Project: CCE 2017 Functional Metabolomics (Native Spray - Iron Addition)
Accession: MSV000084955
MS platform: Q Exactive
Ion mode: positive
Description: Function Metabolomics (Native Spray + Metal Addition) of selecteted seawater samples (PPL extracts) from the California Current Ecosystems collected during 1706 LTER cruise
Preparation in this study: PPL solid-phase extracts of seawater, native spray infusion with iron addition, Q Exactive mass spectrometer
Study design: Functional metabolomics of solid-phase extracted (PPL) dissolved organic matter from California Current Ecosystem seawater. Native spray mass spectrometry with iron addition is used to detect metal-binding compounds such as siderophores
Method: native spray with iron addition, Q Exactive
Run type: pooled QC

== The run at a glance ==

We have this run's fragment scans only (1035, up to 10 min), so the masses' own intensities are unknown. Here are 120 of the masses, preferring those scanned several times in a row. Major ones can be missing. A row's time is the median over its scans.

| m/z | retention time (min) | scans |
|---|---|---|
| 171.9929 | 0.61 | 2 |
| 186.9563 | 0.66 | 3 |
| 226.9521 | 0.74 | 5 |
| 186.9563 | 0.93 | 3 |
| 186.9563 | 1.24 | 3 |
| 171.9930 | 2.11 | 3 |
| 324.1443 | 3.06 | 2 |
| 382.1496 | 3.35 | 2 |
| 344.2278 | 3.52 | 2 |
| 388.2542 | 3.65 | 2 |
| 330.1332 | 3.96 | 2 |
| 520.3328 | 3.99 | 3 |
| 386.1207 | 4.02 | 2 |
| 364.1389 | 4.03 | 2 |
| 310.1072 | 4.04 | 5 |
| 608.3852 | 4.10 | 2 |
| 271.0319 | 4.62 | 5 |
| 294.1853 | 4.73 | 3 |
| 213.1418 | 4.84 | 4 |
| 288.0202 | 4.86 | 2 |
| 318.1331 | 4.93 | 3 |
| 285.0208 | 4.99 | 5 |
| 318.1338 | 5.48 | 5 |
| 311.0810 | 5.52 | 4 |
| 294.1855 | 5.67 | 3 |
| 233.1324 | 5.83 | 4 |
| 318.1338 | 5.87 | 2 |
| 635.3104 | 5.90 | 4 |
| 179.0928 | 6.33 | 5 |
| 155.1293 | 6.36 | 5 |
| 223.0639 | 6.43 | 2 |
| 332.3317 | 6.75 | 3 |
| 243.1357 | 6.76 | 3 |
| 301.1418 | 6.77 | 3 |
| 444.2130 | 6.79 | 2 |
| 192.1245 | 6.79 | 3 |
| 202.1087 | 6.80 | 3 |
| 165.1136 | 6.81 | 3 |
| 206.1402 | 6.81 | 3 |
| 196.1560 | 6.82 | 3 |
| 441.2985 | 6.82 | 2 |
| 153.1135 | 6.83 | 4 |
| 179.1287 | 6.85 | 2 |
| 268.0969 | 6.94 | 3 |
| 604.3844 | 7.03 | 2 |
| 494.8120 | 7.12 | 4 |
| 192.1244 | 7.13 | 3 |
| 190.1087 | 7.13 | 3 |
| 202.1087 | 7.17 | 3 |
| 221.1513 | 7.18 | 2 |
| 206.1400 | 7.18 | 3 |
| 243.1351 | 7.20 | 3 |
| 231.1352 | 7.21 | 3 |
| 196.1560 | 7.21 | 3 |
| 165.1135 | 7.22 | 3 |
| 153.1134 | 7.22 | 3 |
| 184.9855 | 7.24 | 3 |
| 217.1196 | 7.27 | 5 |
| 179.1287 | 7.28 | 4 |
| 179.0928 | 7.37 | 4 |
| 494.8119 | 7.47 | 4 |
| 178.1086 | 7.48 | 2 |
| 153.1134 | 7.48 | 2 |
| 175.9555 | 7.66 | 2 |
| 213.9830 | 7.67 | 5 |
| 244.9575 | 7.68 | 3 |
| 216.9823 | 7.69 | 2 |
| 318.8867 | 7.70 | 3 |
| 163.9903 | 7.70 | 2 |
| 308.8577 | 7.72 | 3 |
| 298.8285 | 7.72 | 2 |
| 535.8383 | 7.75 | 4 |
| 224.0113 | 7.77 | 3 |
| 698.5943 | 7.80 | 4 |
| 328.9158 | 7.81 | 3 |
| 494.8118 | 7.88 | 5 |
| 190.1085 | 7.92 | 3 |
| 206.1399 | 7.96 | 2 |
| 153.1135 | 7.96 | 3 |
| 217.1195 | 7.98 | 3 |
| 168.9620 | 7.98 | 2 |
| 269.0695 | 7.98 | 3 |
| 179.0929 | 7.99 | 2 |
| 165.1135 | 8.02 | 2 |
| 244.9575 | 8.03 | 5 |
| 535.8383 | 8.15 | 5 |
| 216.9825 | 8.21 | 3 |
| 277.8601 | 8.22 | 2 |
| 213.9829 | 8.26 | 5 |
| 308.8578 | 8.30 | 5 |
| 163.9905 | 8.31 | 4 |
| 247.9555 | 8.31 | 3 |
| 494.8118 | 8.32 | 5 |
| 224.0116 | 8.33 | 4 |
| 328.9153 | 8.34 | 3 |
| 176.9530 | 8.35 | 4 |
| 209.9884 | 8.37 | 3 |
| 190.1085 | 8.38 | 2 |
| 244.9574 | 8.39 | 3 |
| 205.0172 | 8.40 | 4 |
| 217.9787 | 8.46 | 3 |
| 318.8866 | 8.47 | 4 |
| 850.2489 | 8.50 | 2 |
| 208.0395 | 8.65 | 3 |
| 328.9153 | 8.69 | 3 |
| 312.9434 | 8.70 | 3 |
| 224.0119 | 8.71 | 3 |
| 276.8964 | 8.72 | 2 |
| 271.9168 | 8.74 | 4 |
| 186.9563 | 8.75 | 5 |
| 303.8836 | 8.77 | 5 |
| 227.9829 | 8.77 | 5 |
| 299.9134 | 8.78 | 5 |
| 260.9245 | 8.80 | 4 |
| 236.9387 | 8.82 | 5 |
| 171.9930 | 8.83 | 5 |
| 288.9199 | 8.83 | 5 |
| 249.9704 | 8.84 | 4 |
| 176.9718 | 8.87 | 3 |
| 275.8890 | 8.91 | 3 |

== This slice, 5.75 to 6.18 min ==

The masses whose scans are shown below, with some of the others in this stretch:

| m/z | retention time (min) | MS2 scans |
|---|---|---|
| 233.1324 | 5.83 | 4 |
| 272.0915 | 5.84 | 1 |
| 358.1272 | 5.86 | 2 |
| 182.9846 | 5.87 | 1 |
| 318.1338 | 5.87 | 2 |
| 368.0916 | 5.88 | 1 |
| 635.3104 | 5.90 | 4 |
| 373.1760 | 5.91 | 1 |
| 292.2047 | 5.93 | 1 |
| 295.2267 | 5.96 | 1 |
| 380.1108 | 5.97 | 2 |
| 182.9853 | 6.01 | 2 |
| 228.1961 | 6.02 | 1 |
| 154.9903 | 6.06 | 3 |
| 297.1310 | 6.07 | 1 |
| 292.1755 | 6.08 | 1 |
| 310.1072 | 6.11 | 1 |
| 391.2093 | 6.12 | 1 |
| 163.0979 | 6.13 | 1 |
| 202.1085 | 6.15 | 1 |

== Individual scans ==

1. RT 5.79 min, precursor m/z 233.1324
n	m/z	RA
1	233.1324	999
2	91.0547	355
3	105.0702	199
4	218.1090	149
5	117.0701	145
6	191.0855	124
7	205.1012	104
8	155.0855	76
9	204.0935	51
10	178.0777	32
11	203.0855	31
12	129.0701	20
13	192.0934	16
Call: Composition C18H17+; not identified further. May be an in-source fragment.
Peak formulas, by exact mass: 233.1324 C18H17+ precursor; 218.1090 C17H14+•; 205.1012 C16H13+ (loss of C2H4); 204.0935 C16H12+•; 203.0855 C16H11+ (loss of C2H6); 191.0855 C15H11+ (loss of C3H6); 155.0855 C12H11+ (loss of C6H6); 129.0701 C10H9+ (loss of C8H8); 117.0701 C9H9+ (loss of C9H8); 105.0702 C8H9+ (loss of C10H8); 91.0547 C7H7+ (loss of C11H10)

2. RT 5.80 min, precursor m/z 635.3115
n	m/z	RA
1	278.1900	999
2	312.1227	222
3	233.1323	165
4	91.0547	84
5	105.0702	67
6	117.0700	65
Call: Small ions: 117.0700 C9H9+, 105.0702 C8H9+, 91.0547 C7H7+. Candidate ion formulas, none certain: C39H43N2O6+, score 0.41. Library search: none.

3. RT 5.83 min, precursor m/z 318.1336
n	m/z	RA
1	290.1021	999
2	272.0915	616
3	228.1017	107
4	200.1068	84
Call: C17H20NO5+; most likely C17H19NO5 as [M+H]+. No structure assigned.
Peak formulas, by exact mass: 290.1021 C15H16NO5+ (loss of C2H4); 272.0915 C15H14NO4+ (loss of C2H6O); 228.1017 C14H14NO2+ (loss of C3H6O3); 200.1068 C13H14NO+ (loss of C4H6O4)

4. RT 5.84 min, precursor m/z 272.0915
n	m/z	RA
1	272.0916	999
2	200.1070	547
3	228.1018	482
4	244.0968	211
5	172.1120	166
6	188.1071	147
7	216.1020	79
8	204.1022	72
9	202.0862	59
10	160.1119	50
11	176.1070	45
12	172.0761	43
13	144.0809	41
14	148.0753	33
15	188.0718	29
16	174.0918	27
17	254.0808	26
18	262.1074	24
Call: Composition C15H14NO4+; not identified further.
Peak formulas, by exact mass: 272.0916 C15H14NO4+ precursor; 254.0808 C15H12NO3+ (loss of H2O); 244.0968 C14H14NO3+ (loss of CO); 228.1018 C14H14NO2+ (loss of CO2); 216.1020 C13H14NO2+ (loss of C2O2); 202.0862 C12H12NO2+ (loss of C3H2O2); 200.1070 C13H14NO+ (loss of C2O3); 188.1071 C12H14NO+ (loss of C3O3); 188.0718 C11H10NO2+ (loss of C4H4O2); 174.0918 C11H12NO+ (loss of C4H2O3); 172.1120 C12H14N+ (loss of C3O4); 172.0761 C11H10NO+ (loss of C4H4O3); 148.0753 C9H10NO+ (loss of C6H4O3); 144.0809 C10H10N+ (loss of C5H4O4)

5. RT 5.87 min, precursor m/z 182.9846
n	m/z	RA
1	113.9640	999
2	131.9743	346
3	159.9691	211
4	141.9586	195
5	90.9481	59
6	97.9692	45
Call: Reads as inorganic or metal-containing ion.

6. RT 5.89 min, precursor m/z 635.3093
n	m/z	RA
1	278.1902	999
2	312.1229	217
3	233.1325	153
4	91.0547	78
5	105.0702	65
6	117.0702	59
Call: Small ions: 117.0702 C9H9+, 105.0702 C8H9+, 91.0547 C7H7+. Candidate ion formulas, none certain: C37H44N2NaO6+, score 0.13. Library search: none.

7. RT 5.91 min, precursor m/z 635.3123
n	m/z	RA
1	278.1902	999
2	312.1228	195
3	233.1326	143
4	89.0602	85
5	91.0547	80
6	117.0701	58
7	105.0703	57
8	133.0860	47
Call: Small ions: 117.0701 C9H9+, 105.0703 C8H9+, 91.0547 C7H7+, 89.0602 C4H9O2+. Candidate ion formulas, none certain: C39H43N2O6+, score 0.23. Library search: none.

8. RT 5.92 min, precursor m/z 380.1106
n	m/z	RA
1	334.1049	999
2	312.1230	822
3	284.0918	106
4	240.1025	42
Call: Composition C19H19NNaO6+; not identified further. Another ion of the same compound would help confirm this.
Peak formulas, by exact mass: 334.1049 C18H17NNaO4+ (loss of CH2O2); 312.1230 C18H18NO4+ (loss of CHNaO2); 284.0918 C16H14NO4+ (loss of C3H5NaO2); 240.1025 C15H14NO2+ (loss of C4H5NaO4)

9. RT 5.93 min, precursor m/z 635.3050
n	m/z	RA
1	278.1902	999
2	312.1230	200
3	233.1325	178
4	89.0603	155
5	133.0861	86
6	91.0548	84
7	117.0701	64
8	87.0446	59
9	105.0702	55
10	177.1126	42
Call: Small ions: 133.0861 C6H13O3+, 117.0701 C9H9+, 105.0702 C8H9+, 91.0548 C7H7+, 89.0603 C4H9O2+, 87.0446 C4H7O2+. Often a marker: 89.0603 (polyethylene glycol unit); isomers are possible. Formula: undetermined. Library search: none.

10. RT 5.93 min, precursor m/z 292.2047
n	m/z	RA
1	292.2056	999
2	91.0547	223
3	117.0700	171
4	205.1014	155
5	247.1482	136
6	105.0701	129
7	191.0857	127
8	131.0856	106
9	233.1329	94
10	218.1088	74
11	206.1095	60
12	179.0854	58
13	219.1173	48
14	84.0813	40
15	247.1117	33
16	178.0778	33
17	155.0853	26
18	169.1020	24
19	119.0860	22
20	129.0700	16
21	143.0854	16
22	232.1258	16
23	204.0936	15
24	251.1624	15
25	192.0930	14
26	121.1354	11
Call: C21H26N+; most likely C21H25N as [M+H]+. No structure assigned.
Peak formulas, by exact mass: 292.2056 C21H26N+ precursor; 247.1482 C19H19+ (loss of C2H7N); 233.1329 C18H17+ (loss of C3H9N); 219.1173 C17H15+ (loss of C4H11N); 218.1088 C17H14+•; 206.1095 C16H14+•; 205.1014 C16H13+ (loss of C5H13N); 191.0857 C15H11+ (loss of C6H15N); 179.0854 C14H11+ (loss of C7H15N); 178.0778 C14H10+•; 169.1020 C13H13+ (loss of C8H13N); 155.0853 C12H11+ (loss of C9H15N); 143.0854 C11H11+ (loss of C10H15N); 131.0856 C10H11+ (loss of C11H15N); 129.0700 C10H9+ (loss of C11H17N); 119.0860 C9H11+ (loss of C12H15N); 117.0700 C9H9+ (loss of C12H17N); 105.0701 C8H9+ (loss of C13H17N); 91.0547 C7H7+; 84.0813 C5H10N+

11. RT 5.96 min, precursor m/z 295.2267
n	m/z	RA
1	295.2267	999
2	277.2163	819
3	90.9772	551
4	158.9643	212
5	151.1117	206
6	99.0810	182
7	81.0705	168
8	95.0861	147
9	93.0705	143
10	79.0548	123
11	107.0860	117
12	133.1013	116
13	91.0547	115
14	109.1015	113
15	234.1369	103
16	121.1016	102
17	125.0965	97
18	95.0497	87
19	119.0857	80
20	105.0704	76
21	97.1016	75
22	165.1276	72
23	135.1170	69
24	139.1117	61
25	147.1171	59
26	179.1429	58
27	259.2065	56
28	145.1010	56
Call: C18H31O3+; most likely C18H30O3 as [M+H]+. No structure assigned.
Peak formulas, by exact mass: 295.2267 C18H31O3+ precursor; 277.2163 C18H29O2+ (loss of H2O); 259.2065 C18H27O+ (loss of 2 H2O); 179.1429 C12H19O+ (loss of C6H12O2); 165.1276 C11H17O+ (loss of C7H14O2); 151.1117 C10H15O+ (loss of C8H16O2); 147.1171 C11H15+ (loss of C7H16O3); 145.1010 C11H13+; 139.1117 C9H15O+ (loss of C9H16O2); 135.1170 C10H15+ (loss of C8H16O3); 133.1013 C10H13+ (loss of C8H18O3); 125.0965 C8H13O+ (loss of C10H18O2); 121.1016 C9H13+ (loss of C9H18O3); 119.0857 C9H11+ (loss of C9H20O3); 109.1015 C8H13+ (loss of C10H18O3); 107.0860 C8H11+ (loss of C10H20O3); 105.0704 C8H9+ (loss of C10H22O3); 99.0810 C6H11O+ (loss of C12H20O2); 97.1016 C7H13+ (loss of C11H18O3); 95.0861 C7H11+; 95.0497 C6H7O+; 93.0705 C7H9+; 91.0547 C7H7+; 81.0705 C6H9+; 79.0548 C6H7+

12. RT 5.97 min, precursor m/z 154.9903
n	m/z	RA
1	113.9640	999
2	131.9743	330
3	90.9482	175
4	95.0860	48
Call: Likely iron adduct ion: FeC4H7N2O+.

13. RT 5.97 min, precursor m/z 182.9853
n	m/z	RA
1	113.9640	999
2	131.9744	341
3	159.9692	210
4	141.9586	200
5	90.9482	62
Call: Reads as inorganic or metal-containing ion.

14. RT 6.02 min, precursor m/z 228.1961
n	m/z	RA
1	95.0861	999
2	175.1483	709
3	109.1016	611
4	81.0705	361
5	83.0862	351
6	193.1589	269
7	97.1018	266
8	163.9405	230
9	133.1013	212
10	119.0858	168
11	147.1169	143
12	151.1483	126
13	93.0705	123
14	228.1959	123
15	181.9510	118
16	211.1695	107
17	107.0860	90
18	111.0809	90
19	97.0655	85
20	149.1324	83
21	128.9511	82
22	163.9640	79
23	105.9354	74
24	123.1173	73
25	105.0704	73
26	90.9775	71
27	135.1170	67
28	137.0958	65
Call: Composition C13H26NO2+; not identified further. Likely class: Fatty Acyls.
Peak formulas, by exact mass: 228.1959 C13H26NO2+ precursor; 211.1695 C13H23O2+ (loss of NH3); 193.1589 C13H21O+ (loss of H2O + NH3); 175.1483 C13H19+ (loss of 2 H2O + NH3); 151.1483 C11H19+ (loss of C2H7NO2); 149.1324 C11H17+; 147.1169 C11H15+; 135.1170 C10H15+; 133.1013 C10H13+; 123.1173 C9H15+ (loss of C4H11NO2); 119.0858 C9H11+; 111.0809 C7H11O+ (loss of C6H15NO); 109.1016 C8H13+ (loss of C5H13NO2); 107.0860 C8H11+; 105.0704 C8H9+; 97.1018 C7H13+ (loss of C6H13NO2); 97.0655 C6H9O+ (loss of C7H17NO); 95.0861 C7H11+ (loss of C6H15NO2); 93.0705 C7H9+; 83.0862 C6H11+ (loss of C7H15NO2); 81.0705 C6H9+ (loss of C7H17NO2)

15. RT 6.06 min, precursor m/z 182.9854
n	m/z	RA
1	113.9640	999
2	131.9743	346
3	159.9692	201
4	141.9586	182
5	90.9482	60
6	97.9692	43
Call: Reads as inorganic or metal-containing ion.

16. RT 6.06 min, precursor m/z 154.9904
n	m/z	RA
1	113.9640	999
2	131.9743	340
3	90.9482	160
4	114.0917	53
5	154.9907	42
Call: Likely iron adduct ion: FeC4H7N2O+.

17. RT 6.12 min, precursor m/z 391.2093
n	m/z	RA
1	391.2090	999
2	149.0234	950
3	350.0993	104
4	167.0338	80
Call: Ion formula probably C20H32NaO6+.
Peak formulas, by exact mass: 391.2090 C20H32NaO6+ precursor; 167.0338 C8H7O4+; 149.0234 C8H5O3+

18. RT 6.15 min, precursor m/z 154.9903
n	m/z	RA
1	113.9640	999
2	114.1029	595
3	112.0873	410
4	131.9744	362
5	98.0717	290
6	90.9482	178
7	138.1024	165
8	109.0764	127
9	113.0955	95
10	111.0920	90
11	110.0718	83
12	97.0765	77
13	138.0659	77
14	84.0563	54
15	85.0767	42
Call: Likely iron adduct ion: FeC4H7N2O+. This scan alone may not settle the call.

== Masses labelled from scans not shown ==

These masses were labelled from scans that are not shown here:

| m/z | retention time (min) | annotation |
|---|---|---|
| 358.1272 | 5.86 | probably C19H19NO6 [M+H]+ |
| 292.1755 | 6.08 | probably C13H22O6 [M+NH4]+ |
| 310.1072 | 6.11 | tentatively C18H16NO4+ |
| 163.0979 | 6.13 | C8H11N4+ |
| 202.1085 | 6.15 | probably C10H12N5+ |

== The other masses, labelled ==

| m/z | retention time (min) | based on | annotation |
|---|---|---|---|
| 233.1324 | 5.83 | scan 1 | C18H17+ |
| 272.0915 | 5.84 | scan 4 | C15H14NO4+ |
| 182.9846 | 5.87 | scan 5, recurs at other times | probably an inorganic or metal-containing ion (perhaps background, or a peak's tail) |
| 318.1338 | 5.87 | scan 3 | probably C17H19NO5 [M+H]+ |
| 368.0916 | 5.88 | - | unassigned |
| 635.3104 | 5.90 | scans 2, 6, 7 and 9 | unassigned |
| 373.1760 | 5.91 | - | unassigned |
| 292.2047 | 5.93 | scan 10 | probably C21H25N [M+H]+ |
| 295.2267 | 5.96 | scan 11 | probably C18H30O3 [M+H]+ |
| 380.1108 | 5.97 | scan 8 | probably C19H19NNaO6+ |
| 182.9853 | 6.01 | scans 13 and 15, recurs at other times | probably an inorganic or metal-containing ion (perhaps background, or a peak's tail) |
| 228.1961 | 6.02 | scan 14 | C13H26NO2+ |
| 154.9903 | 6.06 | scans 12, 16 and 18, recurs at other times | probably an iron adduct ion (perhaps background, or a peak's tail) |
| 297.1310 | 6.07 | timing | probably [M+Na]+ of the molecule that gives 292.1755 (C13H22O6) |
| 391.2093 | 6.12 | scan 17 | tentatively C20H32NaO6+ |

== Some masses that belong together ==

- At 6.08 min, 2 masses probably come from one molecule, C13H22O6: 292.1755 [M+NH4]+ and 297.1310 [M+Na]+.